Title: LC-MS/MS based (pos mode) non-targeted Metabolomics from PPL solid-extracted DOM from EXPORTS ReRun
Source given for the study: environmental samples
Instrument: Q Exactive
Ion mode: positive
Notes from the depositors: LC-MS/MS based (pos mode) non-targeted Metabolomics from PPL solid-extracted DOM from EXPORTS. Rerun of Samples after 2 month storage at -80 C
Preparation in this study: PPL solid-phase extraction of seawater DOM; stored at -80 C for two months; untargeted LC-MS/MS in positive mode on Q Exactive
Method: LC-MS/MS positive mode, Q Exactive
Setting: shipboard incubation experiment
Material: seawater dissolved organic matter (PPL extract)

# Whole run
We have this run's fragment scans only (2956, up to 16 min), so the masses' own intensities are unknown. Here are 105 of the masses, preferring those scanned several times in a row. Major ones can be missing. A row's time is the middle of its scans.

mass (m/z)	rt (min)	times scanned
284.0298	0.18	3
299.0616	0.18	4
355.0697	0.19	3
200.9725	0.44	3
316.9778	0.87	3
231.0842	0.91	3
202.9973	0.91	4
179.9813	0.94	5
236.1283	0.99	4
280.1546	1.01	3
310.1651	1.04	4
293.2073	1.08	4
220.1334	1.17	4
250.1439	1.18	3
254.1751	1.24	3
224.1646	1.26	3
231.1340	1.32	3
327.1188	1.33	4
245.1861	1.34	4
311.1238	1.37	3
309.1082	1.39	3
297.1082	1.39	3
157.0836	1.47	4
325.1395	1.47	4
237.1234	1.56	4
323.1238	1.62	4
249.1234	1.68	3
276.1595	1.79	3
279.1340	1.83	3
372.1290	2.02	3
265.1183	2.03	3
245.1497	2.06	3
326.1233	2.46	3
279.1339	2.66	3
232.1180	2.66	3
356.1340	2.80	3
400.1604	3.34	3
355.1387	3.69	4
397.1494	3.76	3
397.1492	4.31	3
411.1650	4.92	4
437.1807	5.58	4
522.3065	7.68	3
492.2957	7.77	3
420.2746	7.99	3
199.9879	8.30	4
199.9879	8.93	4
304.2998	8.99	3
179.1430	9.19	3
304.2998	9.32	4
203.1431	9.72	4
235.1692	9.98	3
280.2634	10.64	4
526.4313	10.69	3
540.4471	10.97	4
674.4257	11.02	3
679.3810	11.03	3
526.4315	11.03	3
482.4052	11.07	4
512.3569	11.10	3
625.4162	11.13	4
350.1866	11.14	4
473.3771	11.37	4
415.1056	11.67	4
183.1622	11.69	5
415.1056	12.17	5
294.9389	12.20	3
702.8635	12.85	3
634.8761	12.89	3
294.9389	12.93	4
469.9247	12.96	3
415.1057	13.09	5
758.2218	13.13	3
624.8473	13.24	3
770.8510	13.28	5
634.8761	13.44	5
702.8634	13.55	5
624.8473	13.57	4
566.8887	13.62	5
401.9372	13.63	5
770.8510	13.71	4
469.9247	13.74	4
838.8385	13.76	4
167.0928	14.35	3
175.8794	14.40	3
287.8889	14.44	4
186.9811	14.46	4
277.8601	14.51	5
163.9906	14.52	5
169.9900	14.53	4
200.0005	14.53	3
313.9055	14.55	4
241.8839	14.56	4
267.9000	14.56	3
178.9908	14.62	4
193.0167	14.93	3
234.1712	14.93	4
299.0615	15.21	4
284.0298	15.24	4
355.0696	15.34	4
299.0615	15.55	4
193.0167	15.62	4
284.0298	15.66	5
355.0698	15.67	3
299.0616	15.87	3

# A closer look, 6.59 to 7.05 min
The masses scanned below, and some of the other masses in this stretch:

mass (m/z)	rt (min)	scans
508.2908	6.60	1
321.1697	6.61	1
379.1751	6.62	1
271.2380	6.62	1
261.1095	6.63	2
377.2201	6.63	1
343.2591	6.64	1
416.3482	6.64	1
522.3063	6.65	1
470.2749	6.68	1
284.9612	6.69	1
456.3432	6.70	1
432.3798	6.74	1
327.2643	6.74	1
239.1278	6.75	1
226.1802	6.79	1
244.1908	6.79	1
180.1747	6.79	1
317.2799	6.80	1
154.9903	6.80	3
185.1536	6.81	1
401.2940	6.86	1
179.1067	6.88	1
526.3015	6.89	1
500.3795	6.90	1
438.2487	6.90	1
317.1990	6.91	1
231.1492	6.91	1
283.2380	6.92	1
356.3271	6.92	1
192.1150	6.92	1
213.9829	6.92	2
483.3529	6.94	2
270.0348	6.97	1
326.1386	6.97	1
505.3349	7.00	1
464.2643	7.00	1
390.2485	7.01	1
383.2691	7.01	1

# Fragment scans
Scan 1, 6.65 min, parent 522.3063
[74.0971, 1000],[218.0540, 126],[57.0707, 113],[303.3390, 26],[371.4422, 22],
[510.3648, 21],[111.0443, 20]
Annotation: Best ion formula, uncertain: C28H44NO8+. (p = 0.56).
Annotated peaks: 74.0971 C4H12N+; 57.0707 C4H9+

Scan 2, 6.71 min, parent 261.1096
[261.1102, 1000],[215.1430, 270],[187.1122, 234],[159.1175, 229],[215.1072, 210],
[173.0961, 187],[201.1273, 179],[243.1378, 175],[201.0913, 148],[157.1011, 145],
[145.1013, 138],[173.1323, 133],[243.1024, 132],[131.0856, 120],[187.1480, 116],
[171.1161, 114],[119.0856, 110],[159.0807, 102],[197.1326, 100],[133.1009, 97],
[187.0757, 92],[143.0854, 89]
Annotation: Best ion formula, uncertain: C13H18NaO4+. (p = 0.65).
Annotated peaks: 261.1102 C13H18NaO4+ (precursor); 201.0913 C13H13O2+; 187.1122 C13H15O+; 187.0757 C12H11O2+; 173.0961 C12H13O+; 159.1175 C12H15+ loss of CH3NaO4; 159.0807 C11H11O+; 157.1011 C12H13+; 145.1013 C11H13+ loss of C2H5NaO4; 143.0854 C11H11+; 133.1009 C10H13+ loss of C3H5NaO4; 131.0856 C10H11+ loss of C3H7NaO4; 119.0856 C9H11+ loss of C4H7NaO4

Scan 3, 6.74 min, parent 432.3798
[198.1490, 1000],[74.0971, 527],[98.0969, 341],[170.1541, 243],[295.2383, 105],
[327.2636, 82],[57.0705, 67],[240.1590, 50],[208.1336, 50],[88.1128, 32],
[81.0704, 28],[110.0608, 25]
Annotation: Tentative formulas, best first: C23H50N3O4+, score 0.83. The first would be C23H49N3O4 as [M+H]+. Assuming C23H50N3O4+: peaks explained: 208.1336 C12H18NO2+, 198.1490 C11H20NO2+, 170.1541 C10H20NO+, 98.0969 C6H12N+, 74.0971 C4H12N+, 57.0705 C4H9+.

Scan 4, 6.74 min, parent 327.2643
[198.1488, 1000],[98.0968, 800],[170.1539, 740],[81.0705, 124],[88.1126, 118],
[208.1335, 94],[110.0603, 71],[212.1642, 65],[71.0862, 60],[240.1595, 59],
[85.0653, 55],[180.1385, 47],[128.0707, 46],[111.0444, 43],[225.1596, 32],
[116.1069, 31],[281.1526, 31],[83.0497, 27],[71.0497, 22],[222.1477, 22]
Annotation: Ion C18H35N2O3+, likely [M+H]+ of C18H34N2O3; structure open. (p = 0.88).
Annotated peaks: 240.1595 C13H22NO3+ loss of C5H13N; 212.1642 C12H22NO2+ loss of C6H13NO; 198.1488 C11H20NO2+ loss of C7H15NO; 180.1385 C11H18NO+ loss of C7H17NO2; 170.1539 C10H20NO+ loss of C8H15NO2; 128.0707 C6H10NO2+ loss of C12H25NO; 111.0444 C6H7O2+; 110.0603 C6H8NO+; 98.0968 C6H12N+; 88.1126 C5H14N+; 85.0653 C5H9O+; 81.0705 C6H9+; 71.0862 C5H11+

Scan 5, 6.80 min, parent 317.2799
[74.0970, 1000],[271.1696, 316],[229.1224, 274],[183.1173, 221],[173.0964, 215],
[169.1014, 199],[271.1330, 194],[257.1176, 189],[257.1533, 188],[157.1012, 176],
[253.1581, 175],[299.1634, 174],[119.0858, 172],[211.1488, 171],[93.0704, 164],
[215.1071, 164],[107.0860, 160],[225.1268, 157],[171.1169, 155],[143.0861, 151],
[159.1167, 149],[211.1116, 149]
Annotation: By mass alone: 107.0860 C8H11+, 93.0704 C7H9+, 74.0970 C4H12N+.

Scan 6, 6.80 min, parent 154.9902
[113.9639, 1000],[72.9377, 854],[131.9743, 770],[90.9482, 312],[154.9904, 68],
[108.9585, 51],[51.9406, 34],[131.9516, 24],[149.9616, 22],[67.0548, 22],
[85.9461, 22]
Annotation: Likely inorganic or metal-containing ion. (p = 0.80)

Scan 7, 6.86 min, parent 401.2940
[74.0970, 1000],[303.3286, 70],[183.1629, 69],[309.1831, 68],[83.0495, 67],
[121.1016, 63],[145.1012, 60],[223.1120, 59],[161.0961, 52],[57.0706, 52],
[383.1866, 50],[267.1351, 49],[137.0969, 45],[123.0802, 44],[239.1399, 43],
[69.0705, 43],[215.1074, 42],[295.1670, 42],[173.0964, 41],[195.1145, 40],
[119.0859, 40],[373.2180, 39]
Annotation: By mass alone: 145.1012 C11H13+, 121.1016 C9H13+, 83.0495 C5H7O+, 74.0970 C4H12N+.

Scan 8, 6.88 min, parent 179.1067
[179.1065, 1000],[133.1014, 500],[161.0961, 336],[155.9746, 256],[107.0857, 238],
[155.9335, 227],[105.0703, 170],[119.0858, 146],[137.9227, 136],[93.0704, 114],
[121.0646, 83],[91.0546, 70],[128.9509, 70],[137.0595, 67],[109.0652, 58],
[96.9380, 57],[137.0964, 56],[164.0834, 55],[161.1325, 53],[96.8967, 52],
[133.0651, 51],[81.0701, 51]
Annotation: Ion C11H15O2+, likely [M+H]+ of C11H14O2; structure open. (p = 0.77).
Annotated peaks: 179.1065 C11H15O2+ (precursor); 164.0834 C10H12O2+•; 161.0961 C11H13O+ loss of H2O; 137.0964 C9H13O+ loss of C2H2O; 137.0595 C8H9O2+ loss of C3H6; 133.1014 C10H13+ loss of CH2O2; 133.0651 C9H9O+ loss of C2H6O; 121.0646 C8H9O+ loss of C3H6O; 119.0858 C9H11+ loss of C2H4O2; 109.0652 C7H9O+ loss of C4H6O; 107.0857 C8H11+ loss of C3H4O2; 105.0703 C8H9+ loss of C3H6O2; 93.0704 C7H9+ loss of C4H6O2; 91.0546 C7H7+ loss of C4H8O2; 81.0701 C6H9+ loss of C5H6O2

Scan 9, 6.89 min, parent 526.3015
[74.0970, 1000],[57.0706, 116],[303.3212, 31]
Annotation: Best ion formula, uncertain: C27H44NO9+. Another ion of the same compound would help confirm this. (p = 0.84).
Annotated peaks: 74.0970 C4H12N+; 57.0706 C4H9+

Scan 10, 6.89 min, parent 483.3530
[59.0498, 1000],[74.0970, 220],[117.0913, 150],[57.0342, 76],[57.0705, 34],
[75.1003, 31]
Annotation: Likely PPG (8), CC(O)COC(C)COC(C)COC(C)COC(C)COC(C)COC(C)COC(C)CO or a close isomer (C24H50O9, [M+H]+). (p = 0.78).
Annotated peaks: 117.0913 C6H13O2+; 59.0498 C3H7O+; 57.0342 C3H5O+
Possible structures for C24H50O9 [M+H]+ (probability): PPG (8), CC(O)COC(C)COC(C)COC(C)COC(C)COC(C)COC(C)COC(C)CO (0.43); CC(O)COC(C)COC(C)COC(C)COCC(C)OCC(C)OCC(C)OCC(C)O (0.06); not listed (0.51)

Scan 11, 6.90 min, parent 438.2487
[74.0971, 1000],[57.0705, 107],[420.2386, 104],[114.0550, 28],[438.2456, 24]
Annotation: Best ion formula, uncertain: C23H36NO7+. (p = 0.60).
Annotated peaks: 438.2456 C23H36NO7+ (precursor); 420.2386 C23H34NO6+ loss of H2O; 74.0971 C4H12N+; 57.0705 C4H9+

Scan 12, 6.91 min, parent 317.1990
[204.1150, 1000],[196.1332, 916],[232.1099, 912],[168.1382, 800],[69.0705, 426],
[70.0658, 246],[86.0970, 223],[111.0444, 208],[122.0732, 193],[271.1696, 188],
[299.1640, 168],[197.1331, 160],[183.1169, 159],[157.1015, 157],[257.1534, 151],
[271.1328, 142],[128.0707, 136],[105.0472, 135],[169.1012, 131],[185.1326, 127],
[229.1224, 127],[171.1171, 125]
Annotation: Reads as calcium adduct ion (CaC13H31N3O3+). (p = 0.51)

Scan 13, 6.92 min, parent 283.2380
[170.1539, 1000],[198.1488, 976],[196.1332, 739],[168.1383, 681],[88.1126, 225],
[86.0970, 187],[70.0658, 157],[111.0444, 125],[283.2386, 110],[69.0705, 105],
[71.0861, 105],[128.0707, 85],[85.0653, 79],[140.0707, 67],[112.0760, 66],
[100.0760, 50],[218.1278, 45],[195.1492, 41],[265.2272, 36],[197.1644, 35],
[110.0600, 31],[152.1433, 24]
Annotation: Composition C16H31N2O2+; not identified further. (p = 0.99).
Annotated peaks: 283.2386 C16H31N2O2+ (precursor); 198.1488 C11H20NO2+ loss of C5H11N; 196.1332 C11H18NO2+ loss of C5H13N; 195.1492 C11H19N2O+ loss of C5H12O; 170.1539 C10H20NO+ loss of C6H11NO; 168.1383 C10H18NO+ loss of C6H13NO; 140.0707 C7H10NO2+ loss of C9H21N; 128.0707 C6H10NO2+ loss of C10H21N; 112.0760 C6H10NO+ loss of C10H21NO; 111.0444 C6H7O2+ loss of C10H24N2; 100.0760 C5H10NO+ loss of C11H21NO; 88.1126 C5H14N+ loss of C11H17NO2; 86.0970 C5H12N+ loss of C11H19NO2; 85.0653 C5H9O+ loss of C11H22N2O; 71.0861 C5H11+; 70.0658 C4H8N+; 69.0705 C5H9+

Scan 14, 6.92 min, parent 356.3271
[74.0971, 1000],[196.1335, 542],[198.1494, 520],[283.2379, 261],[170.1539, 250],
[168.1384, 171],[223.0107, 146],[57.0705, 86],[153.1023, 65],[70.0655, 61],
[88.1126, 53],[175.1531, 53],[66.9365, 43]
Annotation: Tentative formulas, best first: C20H42N3O2+, score 0.80. The first would be C20H41N3O2 as [M+H]+. Assuming C20H42N3O2+: peaks explained: 283.2379 C16H31N2O2+, 198.1494 C11H20NO2+, 170.1539 C10H20NO+, 168.1384 C10H18NO+, 153.1023 C8H13N2O+, 88.1126 C5H14N+, 74.0971 C4H12N+, 70.0655 C4H8N+, 57.0705 C4H9+.

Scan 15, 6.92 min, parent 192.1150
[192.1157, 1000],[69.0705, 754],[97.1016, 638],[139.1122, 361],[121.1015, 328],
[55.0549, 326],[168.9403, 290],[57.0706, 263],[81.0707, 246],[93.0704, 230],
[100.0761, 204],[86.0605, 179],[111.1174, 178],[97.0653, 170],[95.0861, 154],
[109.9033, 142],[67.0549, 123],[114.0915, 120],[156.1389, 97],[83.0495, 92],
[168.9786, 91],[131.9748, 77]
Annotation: Losses from the precursor: HCl to 156.1389. By mass alone: 156.1389 C9H18NO+, 139.1122 C9H15O+, 121.1015 C9H13+, 114.0915 C6H12NO+, 111.1174 C8H15+, 100.0761 C5H10NO+, 97.1016 C7H13+, 97.0653 C6H9O+, 95.0861 C7H11+, 93.0704 C7H9+, 86.0605 C4H8NO+, 83.0495 C5H7O+, 69.0705 C5H9+, 67.0549 C5H7+, 57.0706 C4H9+, 55.0549 C4H7+.

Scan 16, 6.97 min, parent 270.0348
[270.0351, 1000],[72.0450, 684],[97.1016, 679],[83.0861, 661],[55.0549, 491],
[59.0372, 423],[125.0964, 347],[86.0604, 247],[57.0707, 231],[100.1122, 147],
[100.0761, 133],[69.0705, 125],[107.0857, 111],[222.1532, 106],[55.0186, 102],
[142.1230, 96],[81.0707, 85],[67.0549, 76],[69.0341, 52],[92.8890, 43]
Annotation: By mass alone: 72.0450 C3H6NO+, 69.0705 C5H9+, 69.0341 C4H5O+, 67.0549 C5H7+, 55.0549 C4H7+.

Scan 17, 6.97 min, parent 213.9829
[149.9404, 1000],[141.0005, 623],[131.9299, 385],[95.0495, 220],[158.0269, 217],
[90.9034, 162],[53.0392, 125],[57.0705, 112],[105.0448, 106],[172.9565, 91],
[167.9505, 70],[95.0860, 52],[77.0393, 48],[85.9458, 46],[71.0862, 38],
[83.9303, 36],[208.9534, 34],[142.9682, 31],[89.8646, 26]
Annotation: Likely inorganic or metal-containing ion. A better scan would help confirm this. (p = 0.78)

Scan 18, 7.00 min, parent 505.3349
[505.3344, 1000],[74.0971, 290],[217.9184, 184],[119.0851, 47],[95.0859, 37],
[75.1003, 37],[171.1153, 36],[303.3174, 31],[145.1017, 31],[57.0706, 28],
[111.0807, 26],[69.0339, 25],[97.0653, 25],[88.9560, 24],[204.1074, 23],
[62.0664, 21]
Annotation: Comes out with scan 10, and together they fit one molecule, C24H50O9, as [M+H]+ there and [M+Na]+ here. The ion is then C24H50NaO9+.

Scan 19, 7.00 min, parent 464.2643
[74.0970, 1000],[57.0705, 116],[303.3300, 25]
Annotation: Tentative formulas, best first: C25H38NO7+, score 0.70. By mass alone: 74.0970 C4H12N+, 57.0705 C4H9+.

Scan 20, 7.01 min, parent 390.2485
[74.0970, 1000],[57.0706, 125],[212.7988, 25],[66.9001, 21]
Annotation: Best ion formula, uncertain: C19H36NO7+. (p = 0.82).
Annotated peaks: 74.0970 C4H12N+; 57.0706 C4H9+

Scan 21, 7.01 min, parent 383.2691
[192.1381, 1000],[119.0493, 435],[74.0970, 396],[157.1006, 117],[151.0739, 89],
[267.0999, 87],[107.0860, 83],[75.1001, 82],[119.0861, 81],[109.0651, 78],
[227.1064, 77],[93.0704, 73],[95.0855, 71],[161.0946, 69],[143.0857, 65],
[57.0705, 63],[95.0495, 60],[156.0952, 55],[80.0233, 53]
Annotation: Composition C24H35N2O2+; not identified further. (p = 0.97).
Annotated peaks: 227.1064 C15H15O2+ loss of C9H20N2; 192.1381 C12H18NO+ loss of C12H17NO; 143.0857 C11H11+; 119.0861 C9H11+; 119.0493 C8H7O+; 109.0651 C7H9O+; 107.0860 C8H11+; 95.0855 C7H11+; 95.0495 C6H7O+; 93.0704 C7H9+; 74.0970 C4H12N+; 57.0705 C4H9+

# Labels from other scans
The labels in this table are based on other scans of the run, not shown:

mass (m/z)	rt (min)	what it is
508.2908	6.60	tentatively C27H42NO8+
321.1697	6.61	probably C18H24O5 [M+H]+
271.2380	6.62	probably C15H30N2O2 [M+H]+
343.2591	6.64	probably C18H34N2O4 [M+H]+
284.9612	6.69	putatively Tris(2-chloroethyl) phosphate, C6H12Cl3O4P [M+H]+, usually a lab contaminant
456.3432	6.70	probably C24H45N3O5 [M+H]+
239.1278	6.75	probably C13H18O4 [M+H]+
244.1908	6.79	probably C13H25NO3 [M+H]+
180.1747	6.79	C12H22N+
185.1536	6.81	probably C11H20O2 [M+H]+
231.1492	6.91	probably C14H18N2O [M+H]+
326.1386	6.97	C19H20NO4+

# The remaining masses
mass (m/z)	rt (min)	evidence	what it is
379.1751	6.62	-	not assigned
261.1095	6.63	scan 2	tentatively C13H18NaO4+
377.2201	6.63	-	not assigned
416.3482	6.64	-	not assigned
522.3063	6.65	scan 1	tentatively C28H44NO8+
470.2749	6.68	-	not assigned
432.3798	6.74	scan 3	not assigned
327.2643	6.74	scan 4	probably C18H34N2O3 [M+H]+
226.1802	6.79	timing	probably [M+H-H2O]+ of the molecule that gives 244.1908 (C13H25NO3)
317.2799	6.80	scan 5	not assigned
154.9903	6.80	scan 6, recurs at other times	probably an inorganic or metal-containing ion (perhaps background, or a peak's tail)
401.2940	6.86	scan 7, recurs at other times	not assigned (perhaps background, or a peak's tail)
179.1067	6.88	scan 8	probably C11H14O2 [M+H]+
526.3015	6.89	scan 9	tentatively C27H44NO9+
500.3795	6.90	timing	probably [M+NH4]+ of the molecule that gives 483.3529 (likely PPG (8) or an isomer), usually a lab contaminant
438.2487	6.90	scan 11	tentatively C23H36NO7+
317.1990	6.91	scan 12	probably a calcium adduct ion
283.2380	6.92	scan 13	C16H31N2O2+
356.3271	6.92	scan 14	not assigned
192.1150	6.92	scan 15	not assigned
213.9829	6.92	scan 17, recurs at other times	probably an inorganic or metal-containing ion (perhaps background, or a peak's tail)
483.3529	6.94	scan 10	likely PPG (8) or an isomer, C24H50O9 [M+H]+, usually a lab contaminant
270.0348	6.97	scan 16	not assigned
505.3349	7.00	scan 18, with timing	probably [M+Na]+ of the molecule that gives 483.3529 (likely PPG (8) or an isomer), usually a lab contaminant
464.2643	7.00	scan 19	not assigned
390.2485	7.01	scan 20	tentatively C19H36NO7+
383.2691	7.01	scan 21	C24H35N2O2+

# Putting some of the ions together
- At 6.79 min, 2 masses probably come from one molecule, C13H25NO3: 244.1908 [M+H]+ and 226.1802 [M+H-H2O]+.
- At 6.94 min, 3 masses probably come from one molecule, likely PPG (8) or an isomer (C24H50O9), usually a lab contaminant: 483.3529 [M+H]+, 505.3349 [M+Na]+ and 500.3795 [M+NH4]+.